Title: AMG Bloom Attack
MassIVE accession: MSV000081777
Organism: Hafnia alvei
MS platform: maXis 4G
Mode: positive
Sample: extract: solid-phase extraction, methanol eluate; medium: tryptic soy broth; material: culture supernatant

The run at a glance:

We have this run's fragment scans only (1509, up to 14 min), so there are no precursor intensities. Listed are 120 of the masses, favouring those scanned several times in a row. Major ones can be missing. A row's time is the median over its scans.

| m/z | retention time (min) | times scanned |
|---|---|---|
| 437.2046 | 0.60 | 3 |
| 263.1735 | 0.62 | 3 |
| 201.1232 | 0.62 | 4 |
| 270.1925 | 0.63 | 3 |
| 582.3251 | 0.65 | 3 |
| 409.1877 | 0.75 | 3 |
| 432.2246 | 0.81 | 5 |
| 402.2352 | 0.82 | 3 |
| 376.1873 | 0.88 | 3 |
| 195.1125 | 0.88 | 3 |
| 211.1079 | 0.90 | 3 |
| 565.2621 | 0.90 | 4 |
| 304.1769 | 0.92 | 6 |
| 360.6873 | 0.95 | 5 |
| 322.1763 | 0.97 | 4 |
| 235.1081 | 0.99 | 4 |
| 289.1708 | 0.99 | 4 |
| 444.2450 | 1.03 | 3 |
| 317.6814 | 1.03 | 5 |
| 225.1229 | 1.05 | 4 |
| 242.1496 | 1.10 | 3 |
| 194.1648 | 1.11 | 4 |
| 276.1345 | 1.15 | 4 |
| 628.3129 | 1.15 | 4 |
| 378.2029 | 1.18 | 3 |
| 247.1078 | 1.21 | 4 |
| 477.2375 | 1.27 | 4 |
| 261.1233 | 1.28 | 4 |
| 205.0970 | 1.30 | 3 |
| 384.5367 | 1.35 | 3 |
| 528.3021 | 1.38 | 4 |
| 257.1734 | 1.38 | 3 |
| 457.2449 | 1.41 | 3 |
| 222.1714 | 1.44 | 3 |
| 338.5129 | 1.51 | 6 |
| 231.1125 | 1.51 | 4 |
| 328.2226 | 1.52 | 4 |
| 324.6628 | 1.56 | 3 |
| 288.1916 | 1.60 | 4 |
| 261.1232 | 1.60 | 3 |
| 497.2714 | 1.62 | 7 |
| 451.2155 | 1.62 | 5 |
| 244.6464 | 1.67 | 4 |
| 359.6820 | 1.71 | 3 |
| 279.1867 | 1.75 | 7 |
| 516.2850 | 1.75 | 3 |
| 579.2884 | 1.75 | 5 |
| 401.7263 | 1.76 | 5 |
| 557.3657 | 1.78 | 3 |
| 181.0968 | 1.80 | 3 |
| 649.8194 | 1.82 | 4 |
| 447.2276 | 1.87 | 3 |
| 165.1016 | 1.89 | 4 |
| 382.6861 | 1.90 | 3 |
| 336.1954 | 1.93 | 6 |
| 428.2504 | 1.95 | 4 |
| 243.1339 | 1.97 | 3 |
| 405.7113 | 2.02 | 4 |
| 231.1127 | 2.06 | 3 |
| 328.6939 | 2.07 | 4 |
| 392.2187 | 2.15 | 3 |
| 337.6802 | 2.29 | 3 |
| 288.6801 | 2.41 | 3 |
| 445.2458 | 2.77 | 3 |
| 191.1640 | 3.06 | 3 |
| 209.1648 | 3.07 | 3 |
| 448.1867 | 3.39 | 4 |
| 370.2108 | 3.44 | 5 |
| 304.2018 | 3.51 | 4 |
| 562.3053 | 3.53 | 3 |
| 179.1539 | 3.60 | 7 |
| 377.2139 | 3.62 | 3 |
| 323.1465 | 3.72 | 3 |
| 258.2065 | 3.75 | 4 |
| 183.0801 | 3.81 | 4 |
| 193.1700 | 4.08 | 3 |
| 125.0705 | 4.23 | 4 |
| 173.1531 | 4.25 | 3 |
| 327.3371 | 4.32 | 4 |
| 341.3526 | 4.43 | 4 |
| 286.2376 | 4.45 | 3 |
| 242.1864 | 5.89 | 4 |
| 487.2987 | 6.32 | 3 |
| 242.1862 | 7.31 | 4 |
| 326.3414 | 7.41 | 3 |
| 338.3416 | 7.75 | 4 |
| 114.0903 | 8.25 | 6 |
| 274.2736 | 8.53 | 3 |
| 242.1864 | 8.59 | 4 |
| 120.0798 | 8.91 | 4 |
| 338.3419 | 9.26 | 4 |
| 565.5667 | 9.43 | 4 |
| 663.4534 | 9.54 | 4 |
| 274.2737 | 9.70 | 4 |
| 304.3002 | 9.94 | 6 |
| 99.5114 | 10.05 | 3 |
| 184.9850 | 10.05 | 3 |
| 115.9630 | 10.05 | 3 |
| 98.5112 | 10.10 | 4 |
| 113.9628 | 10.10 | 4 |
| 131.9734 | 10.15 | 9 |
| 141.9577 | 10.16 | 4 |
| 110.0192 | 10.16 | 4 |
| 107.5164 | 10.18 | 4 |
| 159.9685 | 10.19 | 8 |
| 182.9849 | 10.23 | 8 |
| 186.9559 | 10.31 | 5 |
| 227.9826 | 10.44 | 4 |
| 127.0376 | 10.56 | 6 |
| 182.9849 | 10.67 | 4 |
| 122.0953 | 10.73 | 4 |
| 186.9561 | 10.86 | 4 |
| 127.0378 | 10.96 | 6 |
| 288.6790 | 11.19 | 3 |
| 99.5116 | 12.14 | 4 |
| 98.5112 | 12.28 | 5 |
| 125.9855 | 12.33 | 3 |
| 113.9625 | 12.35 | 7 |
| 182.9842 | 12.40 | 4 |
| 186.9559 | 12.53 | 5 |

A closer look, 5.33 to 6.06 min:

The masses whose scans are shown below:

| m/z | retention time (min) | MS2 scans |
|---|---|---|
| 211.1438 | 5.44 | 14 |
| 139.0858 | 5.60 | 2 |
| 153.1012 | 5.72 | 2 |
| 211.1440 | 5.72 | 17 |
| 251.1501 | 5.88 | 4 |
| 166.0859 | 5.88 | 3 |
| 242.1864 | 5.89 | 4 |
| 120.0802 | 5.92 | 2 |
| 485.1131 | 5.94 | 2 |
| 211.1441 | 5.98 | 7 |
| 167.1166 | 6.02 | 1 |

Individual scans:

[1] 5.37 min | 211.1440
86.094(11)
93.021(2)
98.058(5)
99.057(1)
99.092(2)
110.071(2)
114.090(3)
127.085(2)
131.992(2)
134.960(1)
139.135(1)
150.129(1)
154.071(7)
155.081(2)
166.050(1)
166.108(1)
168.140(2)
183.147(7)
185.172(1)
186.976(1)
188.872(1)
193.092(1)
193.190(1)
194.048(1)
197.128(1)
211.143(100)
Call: Precursor loses CO to 183.147, C4H8 to 155.081. [M+H]+ of C11H18N2O2; a weak lead is Cyclo(proline-leucine), CC(C)CC1NC(=O)C2CCCN2C1=O or something close to it. Estimated probability 0.57. Likely class: Carboxylic acids and derivatives.

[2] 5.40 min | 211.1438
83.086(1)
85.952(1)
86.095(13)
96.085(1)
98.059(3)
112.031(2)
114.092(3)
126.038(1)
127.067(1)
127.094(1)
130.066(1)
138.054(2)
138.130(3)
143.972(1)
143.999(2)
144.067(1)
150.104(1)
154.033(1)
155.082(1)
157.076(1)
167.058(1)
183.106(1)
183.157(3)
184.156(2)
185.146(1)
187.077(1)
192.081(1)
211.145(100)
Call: Tentative composition C11H19N2O2+. Estimated probability 0.76.
Chance of each structure for C11H18N2O2 [M+H]+:
  Cyclo(proline-leucine), CC(C)CC1NC(=O)C2CCCN2C1=O (0.10)
  something else (0.90)

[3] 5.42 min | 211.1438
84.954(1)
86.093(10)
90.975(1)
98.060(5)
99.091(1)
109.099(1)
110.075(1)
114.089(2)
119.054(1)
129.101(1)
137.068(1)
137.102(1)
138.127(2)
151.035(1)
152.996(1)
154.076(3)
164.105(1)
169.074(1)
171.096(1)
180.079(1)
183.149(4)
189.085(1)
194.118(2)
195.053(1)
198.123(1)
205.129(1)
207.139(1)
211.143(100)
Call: Precursor loses CO to 183.149. Tentative composition C11H19N2O2+.

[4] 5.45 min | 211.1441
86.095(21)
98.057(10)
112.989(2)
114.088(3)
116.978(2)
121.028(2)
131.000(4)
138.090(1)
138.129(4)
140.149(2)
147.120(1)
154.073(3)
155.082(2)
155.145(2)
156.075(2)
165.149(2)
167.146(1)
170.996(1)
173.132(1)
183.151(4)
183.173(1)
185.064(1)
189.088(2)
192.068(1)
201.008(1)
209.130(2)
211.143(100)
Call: Composition C11H19N2O2+; not identified further.

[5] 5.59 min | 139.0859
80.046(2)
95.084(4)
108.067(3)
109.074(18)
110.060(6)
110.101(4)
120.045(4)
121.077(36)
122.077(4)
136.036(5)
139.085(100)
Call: Likely formula C7H10N2O ([M+H]+, ion C7H11N2O+). Estimated probability 0.89.
Chance of each structure for C7H10N2O [M+H]+:
  2-(3-methylpyrazin-2-yl)ethanol, Cc1nccnc1CCO (0.22)
  2-(6-methylpyrazin-2-yl)ethanol, Cc1cncc(CCO)n1 (0.21)
  2-(5-methylpyrazin-2-yl)ethanol, Cc1cnc(CCO)cn1 (0.05)
  3-(2-methyl-1H-imidazol-5-yl)prop-2-en-1-ol, Cc1ncc(C=CCO)[nH]1 (0.03)
  something else (0.49)

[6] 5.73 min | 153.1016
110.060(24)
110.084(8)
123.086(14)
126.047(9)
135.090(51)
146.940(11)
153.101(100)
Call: Precursor loses H2O to 135.090. Likely formula C8H12N2O ([M+H]+, ion C8H13N2O+). A better scan would help confirm this. Estimated probability 0.82.
Chance of each structure for C8H12N2O [M+H]+:
  Cc1cnc(CCO)c(C)n1 (in silico) (0.06)
  CCc1cnc(CCO)cn1 (in silico) (0.05)
  CCc1cncc(CCO)n1 (in silico) (0.05)
  something else (0.84)

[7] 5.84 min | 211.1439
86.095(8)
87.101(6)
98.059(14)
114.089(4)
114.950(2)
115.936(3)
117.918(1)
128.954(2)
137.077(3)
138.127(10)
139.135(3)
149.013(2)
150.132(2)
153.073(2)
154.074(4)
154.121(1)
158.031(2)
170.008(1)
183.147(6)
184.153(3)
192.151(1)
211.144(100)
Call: Precursor loses CO to 183.147. [M+H]+ of C11H18N2O2; a weak lead is Cyclo(proline-leucine), CC(C)CC1NC(=O)C2CCCN2C1=O or something close to it. Estimated probability 0.63.
Chance of each structure for C11H18N2O2 [M+H]+:
  Cyclo(proline-leucine), CC(C)CC1NC(=O)C2CCCN2C1=O (0.43)
  CCCCC1NC(=O)C2CCCN2C1=O (0.09)
  something else (0.48)

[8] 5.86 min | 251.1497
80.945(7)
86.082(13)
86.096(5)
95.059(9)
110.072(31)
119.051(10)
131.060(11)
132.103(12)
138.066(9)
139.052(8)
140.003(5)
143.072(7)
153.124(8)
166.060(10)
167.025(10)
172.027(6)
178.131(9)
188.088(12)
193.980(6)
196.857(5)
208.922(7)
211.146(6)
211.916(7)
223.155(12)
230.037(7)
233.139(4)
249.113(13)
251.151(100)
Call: Precursor loses H2O to 233.139, CO to 223.155. Tentative composition C12H19N4O2+. Estimated probability 0.60.

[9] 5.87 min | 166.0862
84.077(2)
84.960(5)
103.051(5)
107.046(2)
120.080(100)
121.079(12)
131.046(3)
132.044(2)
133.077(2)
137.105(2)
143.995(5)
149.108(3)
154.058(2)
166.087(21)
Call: Precursor loses CH2O2 to 120.080. Composition C9H12NO2+; not identified further. A better scan would help confirm this. Estimated probability 0.98.

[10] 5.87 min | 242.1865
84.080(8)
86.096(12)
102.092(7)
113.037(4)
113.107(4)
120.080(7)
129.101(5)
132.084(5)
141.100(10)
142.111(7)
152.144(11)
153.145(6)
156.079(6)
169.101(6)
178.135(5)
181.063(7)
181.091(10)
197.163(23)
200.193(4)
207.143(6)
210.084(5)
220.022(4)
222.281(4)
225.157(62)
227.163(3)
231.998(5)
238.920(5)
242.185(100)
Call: Precursor loses NH3 to 225.157, CH3NO to 197.163. Tentative composition C12H24N3O2+. Estimated probability 0.84.
Chance of each structure for C12H23N3O2 [M+H]+:
  3-(4-aminobutyl)-6-(2-methylpropyl)piperazine-2,5-dione, CC(C)CC1NC(=O)C(CCCCN)NC1=O (0.21)
  something else (0.79)

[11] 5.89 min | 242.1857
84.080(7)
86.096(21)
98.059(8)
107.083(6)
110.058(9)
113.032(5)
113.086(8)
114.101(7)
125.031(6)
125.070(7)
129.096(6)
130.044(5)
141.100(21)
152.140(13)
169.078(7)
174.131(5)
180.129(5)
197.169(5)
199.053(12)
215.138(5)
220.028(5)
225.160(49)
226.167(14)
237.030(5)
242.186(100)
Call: Precursor loses NH3 to 225.160. Likely formula C12H23N3O2 ([M+H]+, ion C12H24N3O2+). A better scan would help confirm this. Estimated probability 0.75.

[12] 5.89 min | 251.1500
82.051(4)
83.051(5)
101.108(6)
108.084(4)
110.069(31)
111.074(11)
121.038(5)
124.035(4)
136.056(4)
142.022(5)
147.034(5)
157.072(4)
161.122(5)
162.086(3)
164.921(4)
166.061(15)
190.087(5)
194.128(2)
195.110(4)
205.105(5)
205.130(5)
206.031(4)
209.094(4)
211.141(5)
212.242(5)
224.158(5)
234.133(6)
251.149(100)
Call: Precursor loses C2H6O to 205.105. Tentative composition C12H19N4O2+. A better scan would help confirm this.

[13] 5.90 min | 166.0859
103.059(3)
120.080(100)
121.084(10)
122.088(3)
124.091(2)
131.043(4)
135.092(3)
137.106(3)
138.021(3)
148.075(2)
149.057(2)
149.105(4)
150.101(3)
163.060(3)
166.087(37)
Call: Composition C9H12NO2+; not identified further. Estimated probability 1.00.

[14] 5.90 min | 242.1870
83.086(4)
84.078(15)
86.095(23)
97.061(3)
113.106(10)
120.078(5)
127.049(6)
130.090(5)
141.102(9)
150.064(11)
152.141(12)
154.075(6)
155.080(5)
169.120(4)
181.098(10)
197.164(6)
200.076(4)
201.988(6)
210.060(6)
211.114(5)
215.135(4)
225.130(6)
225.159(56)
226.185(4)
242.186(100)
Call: Precursor loses NH3 to 225.159, CH3NO to 197.164. Likely formula C12H23N3O2 ([M+H]+, ion C12H24N3O2+). A better scan would help confirm this. Estimated probability 0.80.

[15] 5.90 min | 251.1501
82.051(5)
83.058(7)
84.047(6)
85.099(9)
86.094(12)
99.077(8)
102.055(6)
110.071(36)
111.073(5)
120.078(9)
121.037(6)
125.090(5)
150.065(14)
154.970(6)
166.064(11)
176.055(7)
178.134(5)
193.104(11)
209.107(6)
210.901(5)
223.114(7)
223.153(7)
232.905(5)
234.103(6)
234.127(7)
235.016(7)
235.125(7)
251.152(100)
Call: Precursor loses CO to 223.153. Likely formula C12H18N4O2 ([M+H]+, ion C12H19N4O2+).

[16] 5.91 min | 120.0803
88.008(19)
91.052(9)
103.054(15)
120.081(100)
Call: Precursor loses NH3 to 103.054. Tentative composition C8H10N+. Possibly formed in the source.

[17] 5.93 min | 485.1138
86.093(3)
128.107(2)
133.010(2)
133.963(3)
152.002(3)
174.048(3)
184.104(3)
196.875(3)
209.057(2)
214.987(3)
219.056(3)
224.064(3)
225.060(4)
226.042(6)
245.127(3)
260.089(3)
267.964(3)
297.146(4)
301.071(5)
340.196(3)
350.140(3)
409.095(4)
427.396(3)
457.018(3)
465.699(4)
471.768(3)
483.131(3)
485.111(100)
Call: Composition C23H21F3N2NaO3S+; not identified further. This ion alone may not settle the call. Estimated probability 0.94.

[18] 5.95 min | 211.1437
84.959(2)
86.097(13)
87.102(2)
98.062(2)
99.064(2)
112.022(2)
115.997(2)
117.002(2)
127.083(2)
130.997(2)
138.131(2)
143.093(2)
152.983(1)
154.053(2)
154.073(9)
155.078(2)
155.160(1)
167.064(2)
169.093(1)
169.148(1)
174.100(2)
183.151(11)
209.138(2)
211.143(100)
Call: Composition C11H19N2O2+; not identified further.

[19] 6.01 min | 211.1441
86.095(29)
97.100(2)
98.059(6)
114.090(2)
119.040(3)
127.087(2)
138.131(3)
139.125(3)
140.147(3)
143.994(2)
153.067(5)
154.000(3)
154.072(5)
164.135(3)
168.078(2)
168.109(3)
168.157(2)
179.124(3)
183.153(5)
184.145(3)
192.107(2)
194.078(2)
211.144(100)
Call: [M+H]+ of C11H18N2O2; a weak lead is Cyclo(proline-leucine), CC(C)CC1NC(=O)C2CCCN2C1=O or something close to it. Estimated probability 0.63.
Chance of each structure for C11H18N2O2 [M+H]+:
  Cyclo(proline-leucine), CC(C)CC1NC(=O)C2CCCN2C1=O (0.34)
  CCCCC1NC(=O)C2CCCN2C1=O (0.10)
  something else (0.56)

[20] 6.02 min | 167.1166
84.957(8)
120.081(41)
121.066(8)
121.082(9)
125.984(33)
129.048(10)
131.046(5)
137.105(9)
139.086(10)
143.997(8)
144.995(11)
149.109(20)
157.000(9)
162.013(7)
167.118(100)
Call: Precursor loses CH2O to 137.105. Small ions: 120.081 C8H10N+. No confident formula. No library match.

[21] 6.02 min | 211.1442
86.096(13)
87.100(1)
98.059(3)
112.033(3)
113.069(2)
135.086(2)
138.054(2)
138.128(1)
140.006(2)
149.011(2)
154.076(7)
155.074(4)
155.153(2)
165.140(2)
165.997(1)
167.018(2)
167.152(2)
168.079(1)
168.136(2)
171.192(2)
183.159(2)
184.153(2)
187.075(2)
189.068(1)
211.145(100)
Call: Precursor loses HNCO to 168.136. Small ions: 155.153 C9H19N2+, 138.128 C9H16N+, 86.096 C5H12N+. No confident formula. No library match.

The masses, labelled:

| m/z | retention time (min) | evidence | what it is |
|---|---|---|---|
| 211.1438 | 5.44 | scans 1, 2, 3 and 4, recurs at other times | tentatively Cyclo(proline-leucine) or an isomer, C11H18N2O2 [M+H]+ (perhaps background, or a peak's tail) |
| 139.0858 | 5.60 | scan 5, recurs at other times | probably C7H10N2O [M+H]+ (perhaps background, or a peak's tail) |
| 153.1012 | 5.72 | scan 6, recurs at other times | probably C8H12N2O [M+H]+ (perhaps background, or a peak's tail) |
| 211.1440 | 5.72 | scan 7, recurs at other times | tentatively Cyclo(proline-leucine) or an isomer, C11H18N2O2 [M+H]+ (perhaps background, or a peak's tail) |
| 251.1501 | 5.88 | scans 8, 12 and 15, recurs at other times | probably C12H18N4O2 [M+H]+ (perhaps background, or a peak's tail) |
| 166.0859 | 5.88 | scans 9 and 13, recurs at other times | probably C9H12NO2+ (perhaps background, or a peak's tail) |
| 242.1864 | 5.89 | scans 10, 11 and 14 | probably C12H23N3O2 [M+H]+ |
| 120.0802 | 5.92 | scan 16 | tentatively C8H10N+ |
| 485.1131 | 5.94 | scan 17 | probably C23H21F3N2NaO3S+ |
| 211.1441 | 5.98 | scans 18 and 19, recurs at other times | tentatively Cyclo(proline-leucine) or an isomer, C11H18N2O2 [M+H]+ (perhaps background, or a peak's tail) |
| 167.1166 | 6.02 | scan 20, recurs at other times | unknown (perhaps background, or a peak's tail) |